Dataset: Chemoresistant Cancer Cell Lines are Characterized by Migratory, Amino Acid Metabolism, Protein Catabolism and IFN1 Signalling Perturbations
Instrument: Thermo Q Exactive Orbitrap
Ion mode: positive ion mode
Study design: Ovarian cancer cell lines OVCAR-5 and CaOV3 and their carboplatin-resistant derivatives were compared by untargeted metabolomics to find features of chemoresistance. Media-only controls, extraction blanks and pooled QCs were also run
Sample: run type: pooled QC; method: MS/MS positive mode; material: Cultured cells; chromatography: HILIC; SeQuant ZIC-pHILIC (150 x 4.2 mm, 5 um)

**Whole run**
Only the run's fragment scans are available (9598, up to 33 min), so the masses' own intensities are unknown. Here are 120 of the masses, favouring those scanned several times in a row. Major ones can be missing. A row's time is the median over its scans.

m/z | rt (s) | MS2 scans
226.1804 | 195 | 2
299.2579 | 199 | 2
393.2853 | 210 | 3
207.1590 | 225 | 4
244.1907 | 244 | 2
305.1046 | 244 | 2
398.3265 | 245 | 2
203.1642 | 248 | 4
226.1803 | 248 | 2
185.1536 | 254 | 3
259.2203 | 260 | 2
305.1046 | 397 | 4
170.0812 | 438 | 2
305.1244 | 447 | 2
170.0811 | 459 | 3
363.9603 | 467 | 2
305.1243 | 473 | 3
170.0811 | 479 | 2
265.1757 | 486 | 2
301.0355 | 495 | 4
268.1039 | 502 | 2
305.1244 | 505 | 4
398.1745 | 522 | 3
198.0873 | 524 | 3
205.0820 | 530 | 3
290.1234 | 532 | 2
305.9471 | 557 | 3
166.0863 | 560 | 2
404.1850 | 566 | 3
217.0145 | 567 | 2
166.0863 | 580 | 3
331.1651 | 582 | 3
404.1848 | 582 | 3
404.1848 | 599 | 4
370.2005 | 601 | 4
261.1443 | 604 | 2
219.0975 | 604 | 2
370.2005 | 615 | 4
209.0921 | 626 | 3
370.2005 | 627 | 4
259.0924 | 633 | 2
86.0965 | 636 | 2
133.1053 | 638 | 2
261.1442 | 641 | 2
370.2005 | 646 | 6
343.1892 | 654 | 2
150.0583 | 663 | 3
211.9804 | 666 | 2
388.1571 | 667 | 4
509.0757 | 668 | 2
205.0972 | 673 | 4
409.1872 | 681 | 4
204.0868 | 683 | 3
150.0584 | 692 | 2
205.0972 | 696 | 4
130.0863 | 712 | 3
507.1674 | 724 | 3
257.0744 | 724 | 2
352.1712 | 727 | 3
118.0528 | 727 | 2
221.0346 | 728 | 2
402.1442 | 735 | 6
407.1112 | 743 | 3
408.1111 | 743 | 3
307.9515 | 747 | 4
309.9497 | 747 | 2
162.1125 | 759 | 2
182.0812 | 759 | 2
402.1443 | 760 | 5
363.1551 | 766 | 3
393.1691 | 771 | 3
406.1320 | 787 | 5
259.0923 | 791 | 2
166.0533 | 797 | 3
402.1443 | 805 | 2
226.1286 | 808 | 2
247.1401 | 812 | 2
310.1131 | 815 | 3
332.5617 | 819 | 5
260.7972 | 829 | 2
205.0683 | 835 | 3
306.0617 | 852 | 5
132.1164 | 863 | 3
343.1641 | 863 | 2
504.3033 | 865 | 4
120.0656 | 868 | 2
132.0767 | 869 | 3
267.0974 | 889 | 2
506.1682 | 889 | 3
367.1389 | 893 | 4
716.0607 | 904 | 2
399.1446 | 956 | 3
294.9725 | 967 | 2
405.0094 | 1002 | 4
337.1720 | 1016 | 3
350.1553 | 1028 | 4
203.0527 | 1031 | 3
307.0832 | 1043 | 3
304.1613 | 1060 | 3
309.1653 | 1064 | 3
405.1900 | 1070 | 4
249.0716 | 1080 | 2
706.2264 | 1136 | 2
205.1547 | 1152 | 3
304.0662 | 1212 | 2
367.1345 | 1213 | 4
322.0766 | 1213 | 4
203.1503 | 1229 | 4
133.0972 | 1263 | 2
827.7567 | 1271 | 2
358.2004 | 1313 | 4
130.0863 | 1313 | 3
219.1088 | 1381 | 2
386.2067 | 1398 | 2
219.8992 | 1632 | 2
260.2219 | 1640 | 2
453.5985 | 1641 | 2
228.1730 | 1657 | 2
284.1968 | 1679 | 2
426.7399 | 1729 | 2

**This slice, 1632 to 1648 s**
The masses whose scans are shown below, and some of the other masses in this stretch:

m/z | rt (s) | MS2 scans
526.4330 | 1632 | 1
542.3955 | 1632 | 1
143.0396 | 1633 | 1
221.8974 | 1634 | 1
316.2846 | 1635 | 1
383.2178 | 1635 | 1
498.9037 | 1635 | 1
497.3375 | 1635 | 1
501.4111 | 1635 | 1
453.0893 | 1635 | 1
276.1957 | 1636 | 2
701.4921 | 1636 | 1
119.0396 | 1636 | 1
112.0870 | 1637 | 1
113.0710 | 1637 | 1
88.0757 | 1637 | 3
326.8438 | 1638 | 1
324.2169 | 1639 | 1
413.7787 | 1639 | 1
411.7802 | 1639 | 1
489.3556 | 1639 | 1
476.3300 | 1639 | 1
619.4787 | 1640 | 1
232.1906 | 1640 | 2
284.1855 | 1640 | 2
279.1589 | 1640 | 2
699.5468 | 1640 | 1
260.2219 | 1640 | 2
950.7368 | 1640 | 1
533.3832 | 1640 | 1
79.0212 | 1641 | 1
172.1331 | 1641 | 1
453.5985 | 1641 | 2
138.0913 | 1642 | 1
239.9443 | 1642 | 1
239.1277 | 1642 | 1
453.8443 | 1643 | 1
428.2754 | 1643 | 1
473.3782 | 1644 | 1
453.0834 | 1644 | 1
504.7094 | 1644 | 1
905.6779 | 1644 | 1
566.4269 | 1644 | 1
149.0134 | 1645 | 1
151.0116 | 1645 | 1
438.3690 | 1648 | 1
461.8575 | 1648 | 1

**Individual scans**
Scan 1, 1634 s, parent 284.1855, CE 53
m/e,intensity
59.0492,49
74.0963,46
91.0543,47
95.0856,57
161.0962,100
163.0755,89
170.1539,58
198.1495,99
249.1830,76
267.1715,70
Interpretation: Best ion formula, uncertain: C15H26NO4+. Much of the strong signal is not assigned to this ion.

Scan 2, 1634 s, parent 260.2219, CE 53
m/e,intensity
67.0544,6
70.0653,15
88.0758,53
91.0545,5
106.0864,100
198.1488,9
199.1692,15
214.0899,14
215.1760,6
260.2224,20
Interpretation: Likely N,N-bis(2-hydroxyethyl)decanamide, CCCCCCCCCC(=O)N(CCO)CCO (C14H29NO3, [M+H]+).
Chance of each structure for C14H29NO3 [M+H]+: N,N-bis(2-hydroxyethyl)decanamide, CCCCCCCCCC(=O)N(CCO)CCO, p=74% | other, p=26%
Peak assignments: m/z 67.0544 C5H7+ | m/z 70.0653 C4H8N+ | m/z 88.0758 C4H10NO+ | m/z 91.0545 C7H7+ | m/z 106.0864 C4H12NO2+ (piece *N(CCO)CCO) | m/z 198.1488 C11H20NO2+ | m/z 199.1692 C12H23O2+ | m/z 260.2224 precursor

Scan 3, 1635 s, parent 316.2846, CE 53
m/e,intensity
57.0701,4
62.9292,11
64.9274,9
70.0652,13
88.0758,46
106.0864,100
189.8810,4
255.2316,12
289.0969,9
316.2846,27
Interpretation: Tentatively N,N-bis(2-hydroxyethyl)tetradecanamide, CCCCCCCCCCCCCC(=O)N(CCO)CCO or a related isomer (C18H37NO3, [M+H]+).
Peak assignments: m/z 57.0701 C4H9+ | m/z 70.0652 C4H8N+ | m/z 88.0758 C4H10NO+ | m/z 106.0864 C4H12NO2+ | m/z 255.2316 C16H31O2+ | m/z 316.2846 precursor

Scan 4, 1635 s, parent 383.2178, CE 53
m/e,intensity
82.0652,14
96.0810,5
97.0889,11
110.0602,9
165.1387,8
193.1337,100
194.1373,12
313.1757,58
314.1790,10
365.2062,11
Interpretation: The ion is C19H31N2O6+. Another ion of the same compound would help confirm this.
Peak assignments: m/z 82.0652 C5H8N+ | m/z 96.0810 C6H10N+ | m/z 110.0602 C6H8NO+ | m/z 165.1387 C10H17N2+ | m/z 193.1337 C11H17N2O+ | m/z 313.1757 C15H25N2O5+

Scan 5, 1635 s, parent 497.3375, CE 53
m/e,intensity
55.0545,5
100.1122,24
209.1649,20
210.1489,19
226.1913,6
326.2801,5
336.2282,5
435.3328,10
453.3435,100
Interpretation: Fragments with one fitting formula: 100.1122 C6H14N+, 55.0545 C4H7+. Formula: undetermined. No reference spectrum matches.

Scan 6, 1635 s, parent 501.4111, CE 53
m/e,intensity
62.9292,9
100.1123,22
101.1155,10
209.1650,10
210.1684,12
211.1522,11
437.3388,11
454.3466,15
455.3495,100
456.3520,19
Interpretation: Fragments with one fitting formula: 100.1123 C6H14N+. Formula: undetermined. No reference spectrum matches.

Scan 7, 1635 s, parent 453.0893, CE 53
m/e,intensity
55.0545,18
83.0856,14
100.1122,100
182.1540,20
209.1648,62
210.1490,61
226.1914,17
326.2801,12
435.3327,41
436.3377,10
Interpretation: Fragments with one fitting formula: 100.1122 C6H14N+, 83.0856 C6H11+, 55.0545 C4H7+. Formula: undetermined. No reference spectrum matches. The spectrum may be mixed.

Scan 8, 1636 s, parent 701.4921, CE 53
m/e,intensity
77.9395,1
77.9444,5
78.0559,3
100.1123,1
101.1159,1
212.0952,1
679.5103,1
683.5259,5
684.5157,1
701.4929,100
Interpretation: Fragments with one fitting formula: 100.1123 C6H14N+. Formula: undetermined. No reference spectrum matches.

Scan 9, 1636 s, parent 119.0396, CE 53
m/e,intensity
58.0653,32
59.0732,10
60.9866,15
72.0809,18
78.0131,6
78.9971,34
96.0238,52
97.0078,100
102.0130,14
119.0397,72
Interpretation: Neutral losses: NH3 to 102.0130. Fragments with one fitting formula: 58.0653 C3H8N+. Formula: undetermined. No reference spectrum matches.

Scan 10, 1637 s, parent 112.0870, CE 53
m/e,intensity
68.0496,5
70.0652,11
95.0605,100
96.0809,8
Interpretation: The ion is C5H10N3+.
Peak assignments: m/z 68.0496 C4H6N+ | m/z 70.0652 C4H8N+ | m/z 95.0605 C5H7N2+

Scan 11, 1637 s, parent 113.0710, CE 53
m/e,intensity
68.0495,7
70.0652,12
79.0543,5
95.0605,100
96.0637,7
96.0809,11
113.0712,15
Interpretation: C5H9N2O+; most likely C5H8N2O as [M+H]+. No structure assigned.
Chance of each structure for C5H8N2O [M+H]+: OCCc1c[nH]cn1, p=25% | other, p=75%
Peak assignments: m/z 68.0495 C4H6N+ | m/z 70.0652 C4H8N+ | m/z 95.0605 C5H7N2+ | m/z 113.0712 precursor

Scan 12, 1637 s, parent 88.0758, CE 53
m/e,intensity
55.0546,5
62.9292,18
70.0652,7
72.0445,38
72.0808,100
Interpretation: The ion is C4H10NO+. May be an in-source fragment.

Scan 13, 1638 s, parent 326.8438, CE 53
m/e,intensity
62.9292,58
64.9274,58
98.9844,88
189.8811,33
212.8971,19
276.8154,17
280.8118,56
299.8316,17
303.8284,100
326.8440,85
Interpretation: Reads as inorganic or metal-containing ion.

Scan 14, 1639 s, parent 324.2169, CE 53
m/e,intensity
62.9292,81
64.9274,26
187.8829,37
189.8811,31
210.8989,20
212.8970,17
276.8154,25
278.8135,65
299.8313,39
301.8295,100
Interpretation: Best ion formula, uncertain: C18H30NO4+. Much of the strong signal is not assigned to this ion. The spectrum may be mixed.

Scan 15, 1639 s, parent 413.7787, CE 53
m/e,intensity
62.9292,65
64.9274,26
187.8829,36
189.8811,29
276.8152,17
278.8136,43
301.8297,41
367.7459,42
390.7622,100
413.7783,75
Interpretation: Reads as inorganic or metal-containing ion.

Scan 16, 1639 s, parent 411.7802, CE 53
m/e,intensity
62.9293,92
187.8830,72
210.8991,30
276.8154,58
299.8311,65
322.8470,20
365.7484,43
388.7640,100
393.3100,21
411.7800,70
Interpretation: Reads as inorganic or metal-containing ion.

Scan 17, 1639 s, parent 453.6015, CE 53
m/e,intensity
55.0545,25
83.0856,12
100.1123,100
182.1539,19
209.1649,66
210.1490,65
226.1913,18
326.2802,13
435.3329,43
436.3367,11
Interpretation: Fragments with one fitting formula: 100.1123 C6H14N+, 83.0856 C6H11+, 55.0545 C4H7+. Formula: undetermined. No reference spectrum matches. The spectrum may be mixed.

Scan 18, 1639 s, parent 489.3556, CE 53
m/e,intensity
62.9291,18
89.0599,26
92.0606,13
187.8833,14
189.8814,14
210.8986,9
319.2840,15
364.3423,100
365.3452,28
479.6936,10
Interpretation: Fragments with one fitting formula: 89.0599 C4H9O2+. Commonly read as 89.0599 (polyethylene glycol unit), though other structures fit. Formula: undetermined. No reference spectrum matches.

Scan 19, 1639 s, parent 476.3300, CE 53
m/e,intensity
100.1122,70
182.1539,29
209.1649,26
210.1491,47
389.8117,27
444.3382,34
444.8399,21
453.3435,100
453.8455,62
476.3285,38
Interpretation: Fragments with one fitting formula: 100.1122 C6H14N+. Formula: undetermined. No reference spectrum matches. The spectrum may be mixed.

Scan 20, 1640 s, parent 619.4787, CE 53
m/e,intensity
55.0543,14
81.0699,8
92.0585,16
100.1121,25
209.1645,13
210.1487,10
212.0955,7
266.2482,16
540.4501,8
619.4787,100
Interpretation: Fragments with one fitting formula: 100.1121 C6H14N+, 81.0699 C6H9+, 55.0543 C4H7+. Formula candidates: C35H63N4O5+ 0.31. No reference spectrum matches.

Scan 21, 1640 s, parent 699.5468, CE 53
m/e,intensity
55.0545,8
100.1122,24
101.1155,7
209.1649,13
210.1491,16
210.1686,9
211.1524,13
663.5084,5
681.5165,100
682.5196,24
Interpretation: Fragments with one fitting formula: 100.1122 C6H14N+, 55.0545 C4H7+. Formula: undetermined. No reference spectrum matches.

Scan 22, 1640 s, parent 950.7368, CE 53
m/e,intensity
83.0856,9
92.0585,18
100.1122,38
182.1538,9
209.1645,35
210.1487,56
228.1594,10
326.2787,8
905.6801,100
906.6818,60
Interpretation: Neutral losses: C2H7N to 905.6801. Fragments with one fitting formula: 100.1122 C6H14N+, 83.0856 C6H11+. Formula: undetermined. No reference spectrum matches.

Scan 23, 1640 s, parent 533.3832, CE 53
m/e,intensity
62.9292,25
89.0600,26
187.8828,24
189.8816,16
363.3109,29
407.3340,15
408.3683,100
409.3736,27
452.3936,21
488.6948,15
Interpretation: Fragments with one fitting formula: 89.0600 C4H9O2+. Commonly read as 89.0600 (polyethylene glycol unit), though other structures fit. Formula: undetermined. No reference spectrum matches.

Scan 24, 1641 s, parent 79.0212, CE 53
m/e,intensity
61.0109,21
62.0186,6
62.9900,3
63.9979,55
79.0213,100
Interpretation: Likely Dimethyl sulfoxide, C[S+](C)[O-] or a close isomer (C2H6OS, [M+H]+).
Chance of each structure for C2H6OS [M+H]+: Dimethyl sulfoxide, C[S+](C)[O-], p=39% | other, p=61%
Peak assignments: m/z 61.0109 C2H5S+ | m/z 62.9900 CH3OS+ | m/z 79.0213 precursor

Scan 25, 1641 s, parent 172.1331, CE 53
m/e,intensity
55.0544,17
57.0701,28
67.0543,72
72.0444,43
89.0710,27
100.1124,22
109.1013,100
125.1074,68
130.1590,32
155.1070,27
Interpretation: The ion is C9H18NO2+.
Peak assignments: m/z 55.0544 C4H7+ | m/z 57.0701 C4H9+ | m/z 67.0543 C5H7+ | m/z 72.0444 C3H6NO+ | m/z 100.1124 C6H14N+ | m/z 109.1013 C8H13+ | m/z 155.1070 C9H15O2+

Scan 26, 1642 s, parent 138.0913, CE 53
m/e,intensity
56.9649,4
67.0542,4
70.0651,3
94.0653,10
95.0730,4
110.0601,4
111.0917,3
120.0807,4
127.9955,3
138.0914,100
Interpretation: Best ion formula, uncertain: C8H12NO+.
Peak assignments: m/z 67.0542 C5H7+ | m/z 70.0651 C4H8N+ | m/z 94.0653 C6H8N+ | m/z 110.0601 C6H8NO+ | m/z 120.0807 C8H10N+ | m/z 138.0914 precursor

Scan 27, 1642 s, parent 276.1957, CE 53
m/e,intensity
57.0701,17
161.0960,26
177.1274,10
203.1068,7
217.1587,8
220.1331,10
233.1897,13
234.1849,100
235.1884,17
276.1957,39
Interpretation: Best ion formula, uncertain: C17H26NO2+.
Peak assignments: m/z 57.0701 C4H9+ | m/z 161.0960 C11H13O+ | m/z 177.1274 C12H17O+ | m/z 203.1068 C13H15O2+ | m/z 217.1587 C15H21O+ | m/z 220.1331 C13H18NO2+ | m/z 233.1897 C16H25O+ | m/z 234.1849 C15H24NO+ | m/z 276.1957 precursor

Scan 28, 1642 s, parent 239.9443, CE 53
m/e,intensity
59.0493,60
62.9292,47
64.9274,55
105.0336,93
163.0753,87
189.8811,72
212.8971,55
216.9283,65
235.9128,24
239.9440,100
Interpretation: Formula: undetermined. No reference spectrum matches.

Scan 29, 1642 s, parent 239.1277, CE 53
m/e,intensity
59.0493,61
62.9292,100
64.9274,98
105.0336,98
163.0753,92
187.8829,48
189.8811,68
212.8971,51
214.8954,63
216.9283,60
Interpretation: Best ion formula, uncertain: C13H19O4+. Much of the strong signal is not assigned to this ion.

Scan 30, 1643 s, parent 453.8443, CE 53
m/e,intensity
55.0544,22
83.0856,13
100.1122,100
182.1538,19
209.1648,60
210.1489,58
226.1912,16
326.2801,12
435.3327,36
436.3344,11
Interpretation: Fragments with one fitting formula: 100.1122 C6H14N+, 83.0856 C6H11+, 55.0544 C4H7+. Formula: undetermined. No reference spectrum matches. The spectrum may be mixed.

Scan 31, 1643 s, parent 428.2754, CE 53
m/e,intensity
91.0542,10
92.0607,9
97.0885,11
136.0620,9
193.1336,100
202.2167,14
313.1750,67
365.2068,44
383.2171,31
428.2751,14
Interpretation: Neutral losses: C2H7N to 383.2171. Fragments with one fitting formula: 136.0620 C5H6N5+, 91.0542 C7H7+. Formula: undetermined. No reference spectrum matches.

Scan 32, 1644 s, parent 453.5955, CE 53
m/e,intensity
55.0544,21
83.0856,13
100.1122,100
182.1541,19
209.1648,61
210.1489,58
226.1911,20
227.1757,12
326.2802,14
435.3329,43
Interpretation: Fragments with one fitting formula: 100.1122 C6H14N+, 83.0856 C6H11+, 55.0544 C4H7+. Formula: undetermined. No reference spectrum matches. The spectrum may be mixed.

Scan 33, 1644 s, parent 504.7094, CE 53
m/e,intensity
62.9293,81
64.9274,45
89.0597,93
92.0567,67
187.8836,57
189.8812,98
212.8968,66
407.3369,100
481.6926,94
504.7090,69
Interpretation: Fragments with one fitting formula: 89.0597 C4H9O2+. Commonly read as 89.0597 (polyethylene glycol unit), though other structures fit. Formula: undetermined. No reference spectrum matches.

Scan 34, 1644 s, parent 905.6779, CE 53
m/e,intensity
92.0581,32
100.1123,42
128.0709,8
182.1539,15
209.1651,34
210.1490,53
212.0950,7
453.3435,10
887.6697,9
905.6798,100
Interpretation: C48H89N8O8+; most likely C48H88N8O8 as [M+H]+. No structure assigned.
Chance of each structure for C48H88N8O8 [M+H]+: O=C1CCCCC(=O)NCCCCCCNC(=O)CCCCC(=O)NCCCCCCNC(=O)CCCCC(=O)NCCCCCCNC(=O)CCCCC(=O)NCCCCCCN1, p=43% | other, p=57%
Peak assignments: m/z 100.1123 C6H14N+ | m/z 128.0709 C6H10NO2+ | m/z 182.1539 C11H20NO+ | m/z 209.1651 C12H21N2O+ | m/z 210.1490 C12H20NO2+ | m/z 212.0950 C13H12N2O+• | m/z 887.6697 C48H87N8O7+ | m/z 905.6798 precursor

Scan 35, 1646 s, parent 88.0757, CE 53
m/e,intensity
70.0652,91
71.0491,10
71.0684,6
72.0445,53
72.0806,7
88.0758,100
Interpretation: The ion is C4H10NO+. A better scan would help confirm this.
Peak assignments: m/z 70.0652 C4H8N+ | m/z 71.0491 C4H7O+ | m/z 72.0445 C3H6NO+ | m/z 88.0758 precursor

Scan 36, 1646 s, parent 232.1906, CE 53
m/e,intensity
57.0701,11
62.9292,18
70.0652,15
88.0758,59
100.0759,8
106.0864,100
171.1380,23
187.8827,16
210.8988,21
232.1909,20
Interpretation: Likely N,N-bis(2-hydroxyethyl)octanamide, CCCCCCCC(=O)N(CCO)CCO (C12H25NO3, [M+H]+).
Chance of each structure for C12H25NO3 [M+H]+: N,N-bis(2-hydroxyethyl)octanamide, CCCCCCCC(=O)N(CCO)CCO, p=75% | other, p=25%
Peak assignments: m/z 57.0701 C4H9+ (piece *CCCC) | m/z 70.0652 C4H8N+ | m/z 88.0758 C4H10NO+ | m/z 100.0759 C5H10NO+ | m/z 106.0864 C4H12NO2+ (piece *N(CCO)CCO) | m/z 171.1380 C10H19O2+ | m/z 232.1909 precursor

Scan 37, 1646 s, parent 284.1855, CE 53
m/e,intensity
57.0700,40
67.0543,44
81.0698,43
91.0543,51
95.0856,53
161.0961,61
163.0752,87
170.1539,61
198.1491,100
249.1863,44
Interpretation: Best ion formula, uncertain: C15H26NO4+.
Peak assignments: m/z 57.0700 C4H9+ | m/z 67.0543 C5H7+ | m/z 81.0698 C6H9+ | m/z 91.0543 C7H7+ | m/z 95.0856 C7H11+ | m/z 170.1539 C10H20NO+ | m/z 198.1491 C11H20NO2+

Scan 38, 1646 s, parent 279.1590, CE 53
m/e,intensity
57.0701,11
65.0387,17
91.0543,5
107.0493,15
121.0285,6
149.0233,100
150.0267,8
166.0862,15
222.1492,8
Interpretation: C16H23O4+; most likely C16H22O4 as [M+H]+. No structure assigned.
Chance of each structure for C16H22O4 [M+H]+: Dibutyl phthalate, CCCCOC(=O)c1ccccc1C(=O)OCCCC, p=28% | Octyl hydrogen phthalate, CCCCCCCCOC(=O)c1ccccc1C(=O)O, p=12% | 2-(2-methylheptoxycarbonyl)benzoic acid, CCCCCC(C)COC(=O)c1ccccc1C(=O)O, p=7% | Diisobutyl phthalate, CC(C)COC(=O)c1ccccc1C(=O)OCC(C)C, p=7% | Butyl isobutyl phthalate, CCCCOC(=O)c1ccccc1C(=O)OCC(C)C, p=7% | other, p=39%
Peak assignments: m/z 57.0701 C4H9+ | m/z 65.0387 C5H5+ | m/z 91.0543 C7H7+ | m/z 107.0493 C7H7O+ | m/z 121.0285 C7H5O2+ | m/z 149.0233 C8H5O3+

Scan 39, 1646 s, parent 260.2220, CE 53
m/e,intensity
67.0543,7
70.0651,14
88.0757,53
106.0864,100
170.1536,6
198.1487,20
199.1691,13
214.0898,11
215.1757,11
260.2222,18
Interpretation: Likely N,N-bis(2-hydroxyethyl)decanamide, CCCCCCCCCC(=O)N(CCO)CCO (C14H29NO3, [M+H]+). Class: Fatty Acyls.
Chance of each structure for C14H29NO3 [M+H]+: N,N-bis(2-hydroxyethyl)decanamide, CCCCCCCCCC(=O)N(CCO)CCO, p=74% | other, p=26%
Peak assignments: m/z 67.0543 C5H7+ | m/z 70.0651 C4H8N+ | m/z 88.0757 C4H10NO+ | m/z 106.0864 C4H12NO2+ (piece *N(CCO)CCO) | m/z 170.1536 C10H20NO+ | m/z 198.1487 C11H20NO2+ | m/z 199.1691 C12H23O2+ | m/z 260.2222 precursor

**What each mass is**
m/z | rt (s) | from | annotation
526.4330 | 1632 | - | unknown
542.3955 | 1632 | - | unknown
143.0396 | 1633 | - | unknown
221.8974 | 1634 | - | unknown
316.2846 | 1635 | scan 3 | tentatively N,N-bis(2-hydroxyethyl)tetradecanamide or an isomer, C18H37NO3 [M+H]+, usually a lab contaminant
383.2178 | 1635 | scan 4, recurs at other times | probably C19H31N2O6+ (perhaps background, or a peak's tail)
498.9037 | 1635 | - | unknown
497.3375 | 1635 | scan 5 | unknown
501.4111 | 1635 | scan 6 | unknown
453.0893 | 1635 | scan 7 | unknown
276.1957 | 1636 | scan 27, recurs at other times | tentatively C17H26NO2+ (perhaps background, or a peak's tail)
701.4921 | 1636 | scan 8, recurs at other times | unknown (perhaps background, or a peak's tail)
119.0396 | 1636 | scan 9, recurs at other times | unknown (perhaps background, or a peak's tail)
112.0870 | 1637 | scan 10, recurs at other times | C5H10N3+ (perhaps background, or a peak's tail)
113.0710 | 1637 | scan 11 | probably C5H8N2O [M+H]+
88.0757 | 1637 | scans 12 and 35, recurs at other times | probably C4H10NO+ (perhaps background, or a peak's tail)
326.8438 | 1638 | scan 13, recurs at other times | probably an inorganic or metal-containing ion (perhaps background, or a peak's tail)
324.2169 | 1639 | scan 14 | tentatively C18H30NO4+ (the spectrum may be mixed)
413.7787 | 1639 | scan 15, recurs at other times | probably an inorganic or metal-containing ion (perhaps background, or a peak's tail)
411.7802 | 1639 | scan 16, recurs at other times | probably an inorganic or metal-containing ion (perhaps background, or a peak's tail)
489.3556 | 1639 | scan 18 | unknown
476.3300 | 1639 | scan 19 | unknown
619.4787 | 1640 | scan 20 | unknown
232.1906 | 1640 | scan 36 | likely N,N-bis(2-hydroxyethyl)octanamide, C12H25NO3 [M+H]+, usually a lab contaminant
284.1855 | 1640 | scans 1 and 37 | tentatively C15H26NO4+ (the spectrum may be mixed)
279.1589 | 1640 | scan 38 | probably C16H22O4 [M+H]+
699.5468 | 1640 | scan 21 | unknown
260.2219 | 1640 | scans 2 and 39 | likely N,N-bis(2-hydroxyethyl)decanamide, C14H29NO3 [M+H]+, usually a lab contaminant
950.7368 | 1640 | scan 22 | unknown
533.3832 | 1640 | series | probably a PEG-type polymer or detergent, in a series with steps of C2H4O
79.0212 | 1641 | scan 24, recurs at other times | likely Dimethyl sulfoxide or an isomer, C2H6OS [M+H]+, usually a lab contaminant (perhaps background, or a peak's tail)
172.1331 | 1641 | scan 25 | C9H18NO2+
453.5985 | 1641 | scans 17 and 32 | unknown
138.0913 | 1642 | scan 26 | tentatively C8H12NO+
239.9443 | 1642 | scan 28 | unknown
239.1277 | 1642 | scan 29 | tentatively C13H19O4+ (the spectrum may be mixed)
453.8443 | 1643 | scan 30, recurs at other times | unknown (perhaps background, or a peak's tail)
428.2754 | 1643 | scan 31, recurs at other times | unknown (perhaps background, or a peak's tail)
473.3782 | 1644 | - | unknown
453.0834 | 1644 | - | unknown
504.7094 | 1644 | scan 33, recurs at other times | unknown (perhaps background, or a peak's tail)
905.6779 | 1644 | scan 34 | probably C48H88N8O8 [M+H]+
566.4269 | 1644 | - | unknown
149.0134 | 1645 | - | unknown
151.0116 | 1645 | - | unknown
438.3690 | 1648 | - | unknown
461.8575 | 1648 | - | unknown